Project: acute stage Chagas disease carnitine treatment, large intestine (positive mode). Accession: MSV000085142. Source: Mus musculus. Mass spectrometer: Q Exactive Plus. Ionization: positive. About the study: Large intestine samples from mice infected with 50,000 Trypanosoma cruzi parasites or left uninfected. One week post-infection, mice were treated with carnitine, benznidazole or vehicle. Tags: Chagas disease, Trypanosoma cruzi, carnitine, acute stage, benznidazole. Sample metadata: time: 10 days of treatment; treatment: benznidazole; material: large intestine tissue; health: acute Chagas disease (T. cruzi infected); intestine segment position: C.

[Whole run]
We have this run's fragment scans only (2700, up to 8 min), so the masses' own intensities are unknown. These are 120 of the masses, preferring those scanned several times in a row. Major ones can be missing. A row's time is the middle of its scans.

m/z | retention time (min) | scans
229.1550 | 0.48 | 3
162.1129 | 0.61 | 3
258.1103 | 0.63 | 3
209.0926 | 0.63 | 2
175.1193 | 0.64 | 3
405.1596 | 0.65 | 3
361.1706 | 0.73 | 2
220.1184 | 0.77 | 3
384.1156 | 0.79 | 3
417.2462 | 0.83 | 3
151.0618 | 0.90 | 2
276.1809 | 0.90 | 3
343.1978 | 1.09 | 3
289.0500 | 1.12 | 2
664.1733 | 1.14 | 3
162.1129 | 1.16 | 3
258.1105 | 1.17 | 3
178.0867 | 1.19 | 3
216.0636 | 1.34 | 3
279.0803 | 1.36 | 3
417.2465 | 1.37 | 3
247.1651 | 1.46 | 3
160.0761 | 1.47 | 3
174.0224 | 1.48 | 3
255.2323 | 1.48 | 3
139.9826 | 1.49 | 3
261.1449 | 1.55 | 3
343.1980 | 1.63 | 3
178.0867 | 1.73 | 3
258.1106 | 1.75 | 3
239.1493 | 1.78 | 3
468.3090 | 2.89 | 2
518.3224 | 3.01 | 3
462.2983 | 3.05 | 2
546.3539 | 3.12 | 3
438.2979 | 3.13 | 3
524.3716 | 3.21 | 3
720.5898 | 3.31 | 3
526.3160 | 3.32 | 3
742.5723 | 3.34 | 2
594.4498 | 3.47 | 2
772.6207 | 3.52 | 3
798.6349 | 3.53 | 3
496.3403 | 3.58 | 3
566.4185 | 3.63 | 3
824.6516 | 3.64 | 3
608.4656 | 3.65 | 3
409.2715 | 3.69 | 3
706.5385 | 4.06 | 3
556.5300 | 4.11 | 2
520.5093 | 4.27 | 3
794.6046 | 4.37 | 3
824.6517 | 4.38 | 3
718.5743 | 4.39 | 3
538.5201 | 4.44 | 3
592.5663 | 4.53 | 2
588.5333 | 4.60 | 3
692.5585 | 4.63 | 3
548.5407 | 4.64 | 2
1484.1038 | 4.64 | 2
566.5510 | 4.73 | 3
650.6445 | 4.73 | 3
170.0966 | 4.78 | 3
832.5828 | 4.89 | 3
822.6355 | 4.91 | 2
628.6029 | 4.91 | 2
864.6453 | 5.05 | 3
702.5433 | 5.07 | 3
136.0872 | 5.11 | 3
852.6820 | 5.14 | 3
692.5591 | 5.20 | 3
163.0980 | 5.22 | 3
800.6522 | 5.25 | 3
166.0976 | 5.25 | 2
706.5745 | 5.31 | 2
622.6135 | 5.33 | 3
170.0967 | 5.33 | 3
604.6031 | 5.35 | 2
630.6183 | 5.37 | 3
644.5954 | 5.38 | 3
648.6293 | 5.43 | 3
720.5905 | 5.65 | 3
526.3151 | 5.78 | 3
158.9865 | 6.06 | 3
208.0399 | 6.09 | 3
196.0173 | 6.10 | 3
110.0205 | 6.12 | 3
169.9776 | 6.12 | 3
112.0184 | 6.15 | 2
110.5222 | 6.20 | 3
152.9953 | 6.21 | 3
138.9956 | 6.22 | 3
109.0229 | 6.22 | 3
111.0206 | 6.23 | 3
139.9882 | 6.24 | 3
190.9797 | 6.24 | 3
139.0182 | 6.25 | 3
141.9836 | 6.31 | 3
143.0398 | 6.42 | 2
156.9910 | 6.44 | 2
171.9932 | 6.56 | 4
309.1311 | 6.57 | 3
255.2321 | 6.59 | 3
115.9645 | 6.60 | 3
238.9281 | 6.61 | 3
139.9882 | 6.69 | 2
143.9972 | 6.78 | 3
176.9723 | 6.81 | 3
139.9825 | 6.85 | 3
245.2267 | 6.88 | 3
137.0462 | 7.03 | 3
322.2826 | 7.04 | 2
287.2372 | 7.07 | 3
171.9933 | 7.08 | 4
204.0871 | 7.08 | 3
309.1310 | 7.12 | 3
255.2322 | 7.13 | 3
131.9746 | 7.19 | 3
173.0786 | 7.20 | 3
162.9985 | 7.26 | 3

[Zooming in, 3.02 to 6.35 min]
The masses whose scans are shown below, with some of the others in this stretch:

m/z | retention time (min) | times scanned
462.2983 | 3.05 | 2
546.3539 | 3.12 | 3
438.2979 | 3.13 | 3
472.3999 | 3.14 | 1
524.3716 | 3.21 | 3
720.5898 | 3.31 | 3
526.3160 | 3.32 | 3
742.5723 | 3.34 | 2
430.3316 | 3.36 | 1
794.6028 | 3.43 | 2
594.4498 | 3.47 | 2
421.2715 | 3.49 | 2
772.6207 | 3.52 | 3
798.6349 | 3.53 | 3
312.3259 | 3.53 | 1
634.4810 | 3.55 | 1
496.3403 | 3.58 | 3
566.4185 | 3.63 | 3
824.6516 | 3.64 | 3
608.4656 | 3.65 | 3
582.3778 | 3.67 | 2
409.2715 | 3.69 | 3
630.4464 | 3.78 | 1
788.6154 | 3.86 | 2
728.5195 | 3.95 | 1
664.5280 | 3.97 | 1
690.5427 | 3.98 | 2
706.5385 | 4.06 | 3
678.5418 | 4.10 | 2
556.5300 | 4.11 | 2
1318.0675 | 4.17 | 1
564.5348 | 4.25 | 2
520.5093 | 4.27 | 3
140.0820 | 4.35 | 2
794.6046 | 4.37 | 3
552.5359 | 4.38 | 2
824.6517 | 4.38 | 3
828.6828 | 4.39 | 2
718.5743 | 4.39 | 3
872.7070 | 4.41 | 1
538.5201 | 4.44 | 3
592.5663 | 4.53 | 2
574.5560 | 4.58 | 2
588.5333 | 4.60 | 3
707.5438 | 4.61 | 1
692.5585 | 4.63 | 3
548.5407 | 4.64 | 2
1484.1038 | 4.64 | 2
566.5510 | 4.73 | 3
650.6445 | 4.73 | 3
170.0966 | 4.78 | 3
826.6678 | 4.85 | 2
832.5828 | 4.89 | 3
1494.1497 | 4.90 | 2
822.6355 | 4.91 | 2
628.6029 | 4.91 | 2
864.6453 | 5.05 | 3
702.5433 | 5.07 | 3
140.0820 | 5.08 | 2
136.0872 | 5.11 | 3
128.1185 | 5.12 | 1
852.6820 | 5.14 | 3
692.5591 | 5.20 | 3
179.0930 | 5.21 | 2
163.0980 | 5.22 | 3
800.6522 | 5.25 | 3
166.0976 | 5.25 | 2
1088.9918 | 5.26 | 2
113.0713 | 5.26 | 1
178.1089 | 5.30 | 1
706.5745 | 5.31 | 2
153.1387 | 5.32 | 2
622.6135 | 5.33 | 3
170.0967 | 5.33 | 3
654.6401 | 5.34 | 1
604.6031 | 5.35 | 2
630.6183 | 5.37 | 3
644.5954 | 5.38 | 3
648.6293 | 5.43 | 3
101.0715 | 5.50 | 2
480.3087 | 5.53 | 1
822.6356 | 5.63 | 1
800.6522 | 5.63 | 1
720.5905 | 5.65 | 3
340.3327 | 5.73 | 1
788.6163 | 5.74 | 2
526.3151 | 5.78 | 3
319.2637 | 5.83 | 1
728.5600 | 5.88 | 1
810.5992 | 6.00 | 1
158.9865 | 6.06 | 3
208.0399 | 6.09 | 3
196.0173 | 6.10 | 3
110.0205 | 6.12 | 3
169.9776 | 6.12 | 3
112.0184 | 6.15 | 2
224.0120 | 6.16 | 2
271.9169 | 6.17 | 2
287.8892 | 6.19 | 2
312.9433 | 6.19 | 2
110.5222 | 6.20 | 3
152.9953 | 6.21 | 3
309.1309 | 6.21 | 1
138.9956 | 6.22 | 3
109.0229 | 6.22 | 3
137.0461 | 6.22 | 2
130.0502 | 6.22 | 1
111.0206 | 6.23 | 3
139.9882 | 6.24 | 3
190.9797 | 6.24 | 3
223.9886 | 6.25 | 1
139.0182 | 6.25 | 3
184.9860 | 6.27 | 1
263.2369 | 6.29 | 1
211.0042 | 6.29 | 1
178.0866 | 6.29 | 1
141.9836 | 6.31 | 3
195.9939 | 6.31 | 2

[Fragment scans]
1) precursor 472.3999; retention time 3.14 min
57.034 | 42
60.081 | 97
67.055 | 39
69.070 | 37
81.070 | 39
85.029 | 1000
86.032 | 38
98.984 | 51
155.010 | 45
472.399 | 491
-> Peaks explained: 85.029 C4H5O2+, 60.081 C3H10N+, 57.034 C3H5O+. acylcarnitine; CAR 20:0;O; C27H53NO5; [M+H]+.

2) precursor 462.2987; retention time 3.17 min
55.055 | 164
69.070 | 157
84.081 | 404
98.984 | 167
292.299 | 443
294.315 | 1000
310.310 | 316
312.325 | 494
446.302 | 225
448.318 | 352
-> Tentatively the lipid LPE 18:1 (C23H46NO7P, [M+H-H2O]+). Confidence 0.54.

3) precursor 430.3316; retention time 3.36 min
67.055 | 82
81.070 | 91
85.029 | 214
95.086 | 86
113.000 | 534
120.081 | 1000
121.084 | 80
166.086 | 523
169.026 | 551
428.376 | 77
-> Tentatively the lipid FA 18:1 amide of phenylalanine (C27H43NO3, [M+H]+). Confidence 0.52.

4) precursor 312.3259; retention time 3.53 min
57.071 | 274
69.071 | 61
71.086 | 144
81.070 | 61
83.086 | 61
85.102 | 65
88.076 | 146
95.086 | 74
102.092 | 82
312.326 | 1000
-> The ion is C20H42NO+. Confidence 1.00. Class: Fatty Acyls. May be an in-source fragment.

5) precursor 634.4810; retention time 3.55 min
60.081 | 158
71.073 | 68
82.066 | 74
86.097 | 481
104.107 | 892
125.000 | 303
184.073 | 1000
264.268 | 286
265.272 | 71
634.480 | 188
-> Peaks explained: 264.268 C18H34N+, 184.073 C5H15NO4P+, 125.000 C2H6O4P+, 104.107 C5H14NO+, 86.097 C5H12N+, 60.081 C3H10N+. Likely formula C34H68NO7P ([M+H]+, ion C34H69NO7P+). Confidence 0.97. Class: Glycerophospholipids.

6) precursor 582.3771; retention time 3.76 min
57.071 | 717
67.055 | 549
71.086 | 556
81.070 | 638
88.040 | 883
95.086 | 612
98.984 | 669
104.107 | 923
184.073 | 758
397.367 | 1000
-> Tentatively the lipid LPS 22:0 (C28H56NO9P, [M+H]+). Confidence 0.59.

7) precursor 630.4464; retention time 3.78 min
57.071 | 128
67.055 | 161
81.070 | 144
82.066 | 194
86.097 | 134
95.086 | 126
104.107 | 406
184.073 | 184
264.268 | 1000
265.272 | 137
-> Assigned product ions: 104.107 C5H14NO+, 82.066 C5H8N+. Tentatively the lipid LPC 24:0 (C32H66NO7P, [M+Na]+). Confidence 0.67.

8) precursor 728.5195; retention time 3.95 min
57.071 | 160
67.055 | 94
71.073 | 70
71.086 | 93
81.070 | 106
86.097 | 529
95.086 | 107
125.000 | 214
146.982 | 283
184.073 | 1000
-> Peaks explained: 184.073 C5H15NO4P+, 125.000 C2H6O4P+, 95.086 C7H11+, 86.097 C5H12N+, 81.070 C6H9+, 57.071 C4H9+. Likely formula C40H74NO8P ([M+H]+, ion C40H75NO8P+). Confidence 0.92. Class: Glycerophospholipids.

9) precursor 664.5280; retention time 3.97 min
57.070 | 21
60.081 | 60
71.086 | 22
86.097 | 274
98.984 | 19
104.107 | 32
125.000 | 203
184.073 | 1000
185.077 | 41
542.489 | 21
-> Level 3: PC O-28:0 | C36H74NO7P | [M+H]+.

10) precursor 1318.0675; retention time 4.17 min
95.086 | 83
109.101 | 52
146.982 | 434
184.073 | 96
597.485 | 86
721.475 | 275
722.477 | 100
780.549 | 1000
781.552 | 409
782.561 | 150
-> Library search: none. No confident formula. Low-mass fragments fit 109.101 C8H13+, 95.086 C7H11+.

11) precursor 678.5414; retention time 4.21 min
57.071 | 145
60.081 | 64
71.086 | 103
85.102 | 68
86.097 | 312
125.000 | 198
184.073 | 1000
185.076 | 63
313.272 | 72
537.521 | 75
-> Peaks explained: 184.073 C5H15NO4P+, 86.097 C5H12N+. The ion is C37H77NO7P+. Confidence 0.95. Class: Glycerophospholipids.

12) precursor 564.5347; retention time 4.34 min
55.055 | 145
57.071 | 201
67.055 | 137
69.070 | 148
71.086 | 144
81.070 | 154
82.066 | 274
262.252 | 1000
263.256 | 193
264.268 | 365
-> Assigned product ions: 264.268 C18H34N+, 262.252 C18H32N+. Level 3: Cer 36:2;O2 | C36H69NO3 | [M+H]+.

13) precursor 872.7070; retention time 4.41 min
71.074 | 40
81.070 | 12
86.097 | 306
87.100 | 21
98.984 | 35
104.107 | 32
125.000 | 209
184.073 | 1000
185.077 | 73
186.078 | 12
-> Peaks explained: 184.073 C5H15NO4P+, 86.097 C5H12N+. Fragments are those of a phosphatidylcholine. Mass fits PC 42:1, C50H98NO8P, as [M+H]+.

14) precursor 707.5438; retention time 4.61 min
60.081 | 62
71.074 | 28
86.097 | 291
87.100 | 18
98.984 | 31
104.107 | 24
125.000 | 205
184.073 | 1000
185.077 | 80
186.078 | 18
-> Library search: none. No confident formula. Low-mass fragments fit 86.097 C5H12N+, 60.081 C3H10N+.

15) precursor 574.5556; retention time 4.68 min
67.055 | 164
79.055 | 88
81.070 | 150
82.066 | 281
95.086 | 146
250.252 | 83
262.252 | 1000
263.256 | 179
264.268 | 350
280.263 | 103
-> Peaks explained: 264.268 C18H34N+, 262.252 C18H32N+, 95.086 C7H11+, 82.066 C5H8N+, 81.070 C6H9+, 67.055 C5H7+. Cer 38:2;O2, C38H73NO3, [M+H-H2O]+; ceramide by its class-specific fragments.

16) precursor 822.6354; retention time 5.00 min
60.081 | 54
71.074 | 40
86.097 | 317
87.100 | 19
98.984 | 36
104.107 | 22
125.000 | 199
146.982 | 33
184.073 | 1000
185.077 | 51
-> The ion is C46H90NNaO7P+. Confidence 0.94. Class: Glycerophospholipids. Another ion of the same compound would help confirm this.

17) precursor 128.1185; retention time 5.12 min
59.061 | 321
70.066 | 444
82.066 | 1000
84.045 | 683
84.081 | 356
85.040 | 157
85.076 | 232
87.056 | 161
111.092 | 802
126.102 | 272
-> The ion is C6H14N3+. Confidence 0.99.

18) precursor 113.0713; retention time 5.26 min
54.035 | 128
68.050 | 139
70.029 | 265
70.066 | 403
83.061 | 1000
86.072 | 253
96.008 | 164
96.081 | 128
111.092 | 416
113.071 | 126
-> Fragments: 83.061 C4H7N2+, 70.066 C4H8N+, 70.029 C3H4NO+. Likely formula C5H8N2O ([M+H]+, ion C5H9N2O+). Confidence 0.85.

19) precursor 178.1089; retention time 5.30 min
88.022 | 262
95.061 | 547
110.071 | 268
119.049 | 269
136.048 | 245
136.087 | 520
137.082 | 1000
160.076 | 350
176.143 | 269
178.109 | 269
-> The ion is C8H12N5+. Confidence 1.00.

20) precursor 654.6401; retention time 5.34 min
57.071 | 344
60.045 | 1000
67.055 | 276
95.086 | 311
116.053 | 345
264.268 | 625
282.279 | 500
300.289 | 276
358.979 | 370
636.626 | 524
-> Tentatively the lipid Cer 41:0;O3 (C41H83NO4, [M+H]+). Confidence 0.56.

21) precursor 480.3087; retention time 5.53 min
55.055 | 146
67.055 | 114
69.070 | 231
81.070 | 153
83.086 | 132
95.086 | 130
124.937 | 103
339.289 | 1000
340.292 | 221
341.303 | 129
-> Peaks explained: 339.289 C21H39O3+, 95.086 C7H11+, 83.086 C6H11+, 81.070 C6H9+, 69.070 C5H9+, 55.055 C4H7+. [M+H]+ of LPE 18:1, C23H46NO7P (rule-based lipid annotation).

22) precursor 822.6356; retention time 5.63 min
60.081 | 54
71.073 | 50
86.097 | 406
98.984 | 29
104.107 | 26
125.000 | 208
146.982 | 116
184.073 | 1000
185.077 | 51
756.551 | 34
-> The ion is C46H90NNaO7P+. Confidence 0.96. Class: Glycerophospholipids. Another ion of the same compound would help confirm this.

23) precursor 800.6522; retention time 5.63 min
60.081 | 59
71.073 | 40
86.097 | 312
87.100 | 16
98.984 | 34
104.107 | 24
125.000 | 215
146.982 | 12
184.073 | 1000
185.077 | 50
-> Lipid: PC O-38:2 (C46H90NO7P, [M+H]+).

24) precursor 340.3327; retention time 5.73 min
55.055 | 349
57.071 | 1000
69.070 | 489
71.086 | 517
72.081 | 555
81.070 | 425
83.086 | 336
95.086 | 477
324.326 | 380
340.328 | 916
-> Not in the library, but it fragments like FA 19:1 amide of spermidine offset by -84.0939 = -C6H12. Ion C20H42N3O+, neutral C20H41N3O. The scaffold is a hypothesis.

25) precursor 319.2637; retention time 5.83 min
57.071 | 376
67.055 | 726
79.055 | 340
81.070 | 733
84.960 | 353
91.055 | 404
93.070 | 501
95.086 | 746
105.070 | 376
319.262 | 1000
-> C21H35O2+ fits the precursor's mass; [M+H]+ of C21H34O2. Structure not assigned.

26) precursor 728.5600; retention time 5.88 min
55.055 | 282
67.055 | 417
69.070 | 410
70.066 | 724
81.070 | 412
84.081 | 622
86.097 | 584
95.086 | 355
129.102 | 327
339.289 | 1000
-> Tentative composition C41H79NO7P+. Confidence 0.86. Class: Glycerophospholipids. This scan alone may not settle the call.

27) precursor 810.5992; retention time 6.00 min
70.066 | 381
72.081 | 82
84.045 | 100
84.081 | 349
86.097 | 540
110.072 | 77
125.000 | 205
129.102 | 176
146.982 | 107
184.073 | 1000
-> [M+H]+ of PC 38:4, C46H84NO8P. Confidence 0.93.

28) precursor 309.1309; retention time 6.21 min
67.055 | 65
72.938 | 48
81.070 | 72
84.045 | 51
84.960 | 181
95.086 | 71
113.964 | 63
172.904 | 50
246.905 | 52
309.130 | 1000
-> Tentative composition C12H17N6O4+. Another ion of the same compound would help confirm this.

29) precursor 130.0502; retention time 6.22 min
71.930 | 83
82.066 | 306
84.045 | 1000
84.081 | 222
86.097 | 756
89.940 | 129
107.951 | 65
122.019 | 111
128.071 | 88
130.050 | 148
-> Likely Pyroglutamic acid, O=C1CCC(C(=O)O)N1 or a close isomer (C5H7NO3, [M+H]+).

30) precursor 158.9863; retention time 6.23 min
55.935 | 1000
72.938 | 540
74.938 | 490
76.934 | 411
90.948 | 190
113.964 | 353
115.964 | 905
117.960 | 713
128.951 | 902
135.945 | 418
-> Likely inorganic or metal-containing ion. Confidence 0.80.

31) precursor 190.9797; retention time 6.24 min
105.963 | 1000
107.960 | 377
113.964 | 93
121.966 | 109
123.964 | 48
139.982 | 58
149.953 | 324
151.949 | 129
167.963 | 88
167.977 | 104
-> Likely inorganic or metal-containing ion. Confidence 0.80.

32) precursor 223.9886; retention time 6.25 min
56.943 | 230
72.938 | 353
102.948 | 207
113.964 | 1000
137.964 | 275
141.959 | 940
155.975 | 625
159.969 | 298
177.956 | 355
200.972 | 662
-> Likely inorganic or metal-containing ion. Confidence 0.80.

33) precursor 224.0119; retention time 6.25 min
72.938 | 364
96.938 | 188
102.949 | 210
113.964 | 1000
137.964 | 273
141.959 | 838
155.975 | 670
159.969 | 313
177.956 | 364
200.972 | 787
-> Likely inorganic or metal-containing ion. Confidence 0.80.

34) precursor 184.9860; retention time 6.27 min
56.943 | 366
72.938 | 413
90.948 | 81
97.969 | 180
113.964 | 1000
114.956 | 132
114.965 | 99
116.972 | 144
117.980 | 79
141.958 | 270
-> Likely inorganic or metal-containing ion. Confidence 0.80.

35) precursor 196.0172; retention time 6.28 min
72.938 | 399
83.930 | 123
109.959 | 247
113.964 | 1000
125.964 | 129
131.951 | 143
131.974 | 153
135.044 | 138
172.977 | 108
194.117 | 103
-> Likely inorganic or metal-containing ion. Confidence 0.80.

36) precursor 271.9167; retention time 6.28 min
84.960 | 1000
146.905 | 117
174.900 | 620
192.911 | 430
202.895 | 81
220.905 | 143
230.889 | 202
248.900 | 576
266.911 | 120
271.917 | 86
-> Likely inorganic or metal-containing ion. Confidence 0.80.

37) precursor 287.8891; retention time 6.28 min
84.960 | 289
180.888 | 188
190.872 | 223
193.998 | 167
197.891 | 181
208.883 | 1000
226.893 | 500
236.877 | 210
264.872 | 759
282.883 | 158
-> Likely inorganic or metal-containing ion. Confidence 0.80.

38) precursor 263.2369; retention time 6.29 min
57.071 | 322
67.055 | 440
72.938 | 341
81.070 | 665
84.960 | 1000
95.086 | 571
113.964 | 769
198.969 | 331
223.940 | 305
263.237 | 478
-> The ion is C18H31O+. Confidence 1.00.

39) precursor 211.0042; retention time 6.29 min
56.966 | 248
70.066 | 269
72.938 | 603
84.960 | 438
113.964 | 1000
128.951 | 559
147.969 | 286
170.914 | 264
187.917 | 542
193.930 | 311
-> Likely inorganic or metal-containing ion. Confidence 0.80.

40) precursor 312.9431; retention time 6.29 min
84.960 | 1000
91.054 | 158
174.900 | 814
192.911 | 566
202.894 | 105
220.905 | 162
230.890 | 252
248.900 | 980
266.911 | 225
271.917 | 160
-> Likely inorganic or metal-containing ion. Confidence 0.80.

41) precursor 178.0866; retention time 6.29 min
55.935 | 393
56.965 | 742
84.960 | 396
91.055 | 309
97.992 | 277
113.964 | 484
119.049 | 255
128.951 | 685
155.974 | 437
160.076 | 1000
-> Assigned ions: 160.076 C10H10NO+, 119.049 C8H7O+, 91.055 C7H7+. Tentative composition C10H12NO2+. Much of the strong signal is not assigned to this ion.

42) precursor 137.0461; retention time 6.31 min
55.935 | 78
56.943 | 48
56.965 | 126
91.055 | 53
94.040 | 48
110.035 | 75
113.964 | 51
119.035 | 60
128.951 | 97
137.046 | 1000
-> Fragments: 119.035 C5H3N4+, 110.035 C4H4N3O+, 94.040 C4H4N3+. The ion is C5H5N4O+.

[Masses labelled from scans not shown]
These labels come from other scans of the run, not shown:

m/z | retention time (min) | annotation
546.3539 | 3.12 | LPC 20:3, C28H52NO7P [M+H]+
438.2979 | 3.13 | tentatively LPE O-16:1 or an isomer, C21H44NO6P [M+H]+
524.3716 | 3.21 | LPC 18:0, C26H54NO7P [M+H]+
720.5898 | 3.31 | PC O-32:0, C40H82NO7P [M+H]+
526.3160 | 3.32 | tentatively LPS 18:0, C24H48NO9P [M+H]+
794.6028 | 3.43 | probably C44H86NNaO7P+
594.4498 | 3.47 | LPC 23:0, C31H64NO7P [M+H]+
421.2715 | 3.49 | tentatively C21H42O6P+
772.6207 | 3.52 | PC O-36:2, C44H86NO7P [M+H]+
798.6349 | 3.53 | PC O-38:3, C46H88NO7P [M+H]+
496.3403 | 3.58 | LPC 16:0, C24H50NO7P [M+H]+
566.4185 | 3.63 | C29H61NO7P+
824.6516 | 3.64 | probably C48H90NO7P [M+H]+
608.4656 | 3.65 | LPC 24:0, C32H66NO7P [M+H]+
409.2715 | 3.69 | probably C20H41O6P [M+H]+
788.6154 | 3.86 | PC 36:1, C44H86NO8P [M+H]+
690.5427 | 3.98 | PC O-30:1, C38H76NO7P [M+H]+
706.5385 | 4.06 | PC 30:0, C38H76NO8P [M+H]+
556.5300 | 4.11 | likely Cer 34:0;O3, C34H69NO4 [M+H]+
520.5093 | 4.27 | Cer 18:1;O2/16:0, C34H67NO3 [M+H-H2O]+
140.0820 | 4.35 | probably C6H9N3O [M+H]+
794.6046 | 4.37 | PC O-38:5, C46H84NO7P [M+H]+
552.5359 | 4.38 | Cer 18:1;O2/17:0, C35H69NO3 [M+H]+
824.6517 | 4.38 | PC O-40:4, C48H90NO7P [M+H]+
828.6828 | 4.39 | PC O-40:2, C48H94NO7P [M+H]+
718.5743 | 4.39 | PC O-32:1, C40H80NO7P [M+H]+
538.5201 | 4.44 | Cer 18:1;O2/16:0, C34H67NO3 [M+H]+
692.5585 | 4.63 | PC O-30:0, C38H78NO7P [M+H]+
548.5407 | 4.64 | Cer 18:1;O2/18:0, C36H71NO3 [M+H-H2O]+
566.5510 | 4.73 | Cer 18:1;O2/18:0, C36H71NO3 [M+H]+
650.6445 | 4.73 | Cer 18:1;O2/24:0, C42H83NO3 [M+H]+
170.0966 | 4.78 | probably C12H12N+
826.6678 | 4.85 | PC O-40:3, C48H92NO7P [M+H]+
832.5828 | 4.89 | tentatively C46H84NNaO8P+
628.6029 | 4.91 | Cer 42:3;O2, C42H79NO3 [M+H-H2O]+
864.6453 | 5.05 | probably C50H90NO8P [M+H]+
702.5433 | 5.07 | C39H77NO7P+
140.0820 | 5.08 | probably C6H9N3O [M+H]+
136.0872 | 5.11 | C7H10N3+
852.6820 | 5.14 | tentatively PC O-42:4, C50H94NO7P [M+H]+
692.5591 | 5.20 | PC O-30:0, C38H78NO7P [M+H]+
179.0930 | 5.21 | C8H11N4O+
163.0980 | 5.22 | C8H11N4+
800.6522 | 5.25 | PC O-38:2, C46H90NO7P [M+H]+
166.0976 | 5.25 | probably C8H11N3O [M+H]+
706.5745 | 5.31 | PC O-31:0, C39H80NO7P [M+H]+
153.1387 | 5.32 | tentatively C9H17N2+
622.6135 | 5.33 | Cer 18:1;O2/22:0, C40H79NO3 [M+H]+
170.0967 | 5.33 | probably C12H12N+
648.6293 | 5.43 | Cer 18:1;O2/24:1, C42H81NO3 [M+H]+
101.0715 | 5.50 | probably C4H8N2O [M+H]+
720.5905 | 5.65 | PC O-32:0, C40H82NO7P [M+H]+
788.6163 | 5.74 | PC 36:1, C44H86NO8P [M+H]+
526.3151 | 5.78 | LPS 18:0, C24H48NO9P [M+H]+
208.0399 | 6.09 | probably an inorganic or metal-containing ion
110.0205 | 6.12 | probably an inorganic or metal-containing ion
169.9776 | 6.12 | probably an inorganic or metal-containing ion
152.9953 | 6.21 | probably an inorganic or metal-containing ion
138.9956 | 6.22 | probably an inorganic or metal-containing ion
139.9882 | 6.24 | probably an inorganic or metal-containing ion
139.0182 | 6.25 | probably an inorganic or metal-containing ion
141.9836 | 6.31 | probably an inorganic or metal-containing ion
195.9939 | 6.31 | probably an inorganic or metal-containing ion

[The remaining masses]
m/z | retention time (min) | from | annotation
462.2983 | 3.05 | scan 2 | tentatively LPE 18:1, C23H46NO7P [M+H-H2O]+
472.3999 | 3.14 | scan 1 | CAR 20:0;O, C27H53NO5 [M+H]+
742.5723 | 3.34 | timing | probably [M+Na]+ of the molecule that gives 720.5898 (PC O-32:0)
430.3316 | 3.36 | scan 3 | tentatively FA 18:1 amide of phenylalanine, C27H43NO3 [M+H]+
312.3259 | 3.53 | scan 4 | C20H42NO+
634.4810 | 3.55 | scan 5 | probably C34H68NO7P [M+H]+
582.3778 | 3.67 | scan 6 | tentatively LPS 22:0, C28H56NO9P [M+H]+
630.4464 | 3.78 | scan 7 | tentatively LPC 24:0, C32H66NO7P [M+Na]+
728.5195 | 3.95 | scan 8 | probably C40H74NO8P [M+H]+
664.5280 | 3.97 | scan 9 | PC O-28:0, C36H74NO7P [M+H]+
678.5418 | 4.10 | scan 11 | C37H77NO7P+
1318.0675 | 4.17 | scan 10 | unassigned
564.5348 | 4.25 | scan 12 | Cer 36:2;O2, C36H69NO3 [M+H]+
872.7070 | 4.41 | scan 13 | PC 42:1, C50H98NO8P [M+H]+
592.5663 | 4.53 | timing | probably [M+H]+ of the molecule that gives 574.5560 (Cer 38:2;O2)
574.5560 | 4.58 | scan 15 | Cer 38:2;O2, C38H73NO3 [M+H-H2O]+
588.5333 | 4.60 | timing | probably [M+Na]+ of the molecule that gives 548.5407 (Cer 18:1;O2/18:0)
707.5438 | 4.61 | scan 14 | unassigned
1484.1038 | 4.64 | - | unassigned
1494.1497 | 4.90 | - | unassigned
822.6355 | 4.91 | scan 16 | probably C46H90NNaO7P+
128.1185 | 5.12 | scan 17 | C6H14N3+
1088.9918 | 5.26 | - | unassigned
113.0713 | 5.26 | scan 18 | probably C5H8N2O [M+H]+
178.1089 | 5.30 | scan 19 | C8H12N5+
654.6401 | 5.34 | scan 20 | tentatively Cer 41:0;O3, C41H83NO4 [M+H]+
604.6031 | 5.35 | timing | probably [M+H-H2O]+ of the molecule that gives 622.6135 (Cer 18:1;O2/22:0)
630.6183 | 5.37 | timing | probably [M+H-H2O]+ of the molecule that gives 648.6293 (Cer 18:1;O2/24:1)
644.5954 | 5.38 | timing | probably [M+Na]+ of the molecule that gives 622.6135 (Cer 18:1;O2/22:0)
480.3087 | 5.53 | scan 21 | LPE 18:1, C23H46NO7P [M+H]+
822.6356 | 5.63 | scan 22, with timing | probably [M+Na]+ of the molecule that gives 800.6522 (PC O-38:2)
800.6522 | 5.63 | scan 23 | PC O-38:2, C46H90NO7P [M+H]+
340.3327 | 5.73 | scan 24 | C20H42N3O+
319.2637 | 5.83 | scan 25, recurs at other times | probably C21H34O2 [M+H]+ (perhaps background, or a peak's tail)
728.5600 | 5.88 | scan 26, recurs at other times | tentatively C41H79NO7P+ (perhaps background, or a peak's tail)
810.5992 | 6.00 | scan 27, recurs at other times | PC 38:4, C46H84NO8P [M+H]+ (perhaps background, or a peak's tail)
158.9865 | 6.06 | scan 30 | probably an inorganic or metal-containing ion
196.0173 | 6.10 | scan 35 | probably an inorganic or metal-containing ion
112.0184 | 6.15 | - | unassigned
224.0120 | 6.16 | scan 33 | probably an inorganic or metal-containing ion
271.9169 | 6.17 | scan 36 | probably an inorganic or metal-containing ion
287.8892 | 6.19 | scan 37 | probably an inorganic or metal-containing ion
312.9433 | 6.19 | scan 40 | probably an inorganic or metal-containing ion
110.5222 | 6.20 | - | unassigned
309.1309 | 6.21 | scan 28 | tentatively C12H17N6O4+
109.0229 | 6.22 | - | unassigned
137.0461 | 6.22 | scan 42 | probably C5H5N4O+
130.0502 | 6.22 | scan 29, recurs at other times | likely Pyroglutamic acid or an isomer, C5H7NO3 [M+H]+ (perhaps background, or a peak's tail)
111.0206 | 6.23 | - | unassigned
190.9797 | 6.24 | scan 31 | probably an inorganic or metal-containing ion
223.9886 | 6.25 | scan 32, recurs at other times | probably an inorganic or metal-containing ion (perhaps background, or a peak's tail)
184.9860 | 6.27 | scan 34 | probably an inorganic or metal-containing ion
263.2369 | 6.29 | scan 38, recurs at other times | C18H31O+ (perhaps background, or a peak's tail)
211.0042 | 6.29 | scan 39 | probably an inorganic or metal-containing ion
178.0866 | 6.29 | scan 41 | tentatively C10H12NO2+ (the spectrum may be mixed)

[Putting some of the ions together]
- At 3.31 min, 2 masses probably come from one molecule, PC O-32:0 (C40H82NO7P): 720.5898 [M+H]+ and 742.5723 [M+Na]+.
- At 4.58 min, 2 masses probably come from one molecule, Cer 38:2;O2 (C38H73NO3): 574.5560 [M+H-H2O]+ and 592.5663 [M+H]+.
- At 4.64 min, 2 masses probably come from one molecule, Cer 18:1;O2/18:0 (C36H71NO3): 548.5407 [M+H-H2O]+ and 588.5333 [M+Na]+.
- At 5.33 min, 3 masses probably come from one molecule, Cer 18:1;O2/22:0 (C40H79NO3): 622.6135 [M+H]+, 644.5954 [M+Na]+ and 604.6031 [M+H-H2O]+.
- At 5.43 min, 2 masses probably come from one molecule, Cer 18:1;O2/24:1 (C42H81NO3): 648.6293 [M+H]+ and 630.6183 [M+H-H2O]+.
- At 5.63 min, 2 masses probably come from one molecule, PC O-38:2 (C46H90NO7P): 800.6522 [M+H]+ and 822.6356 [M+Na]+.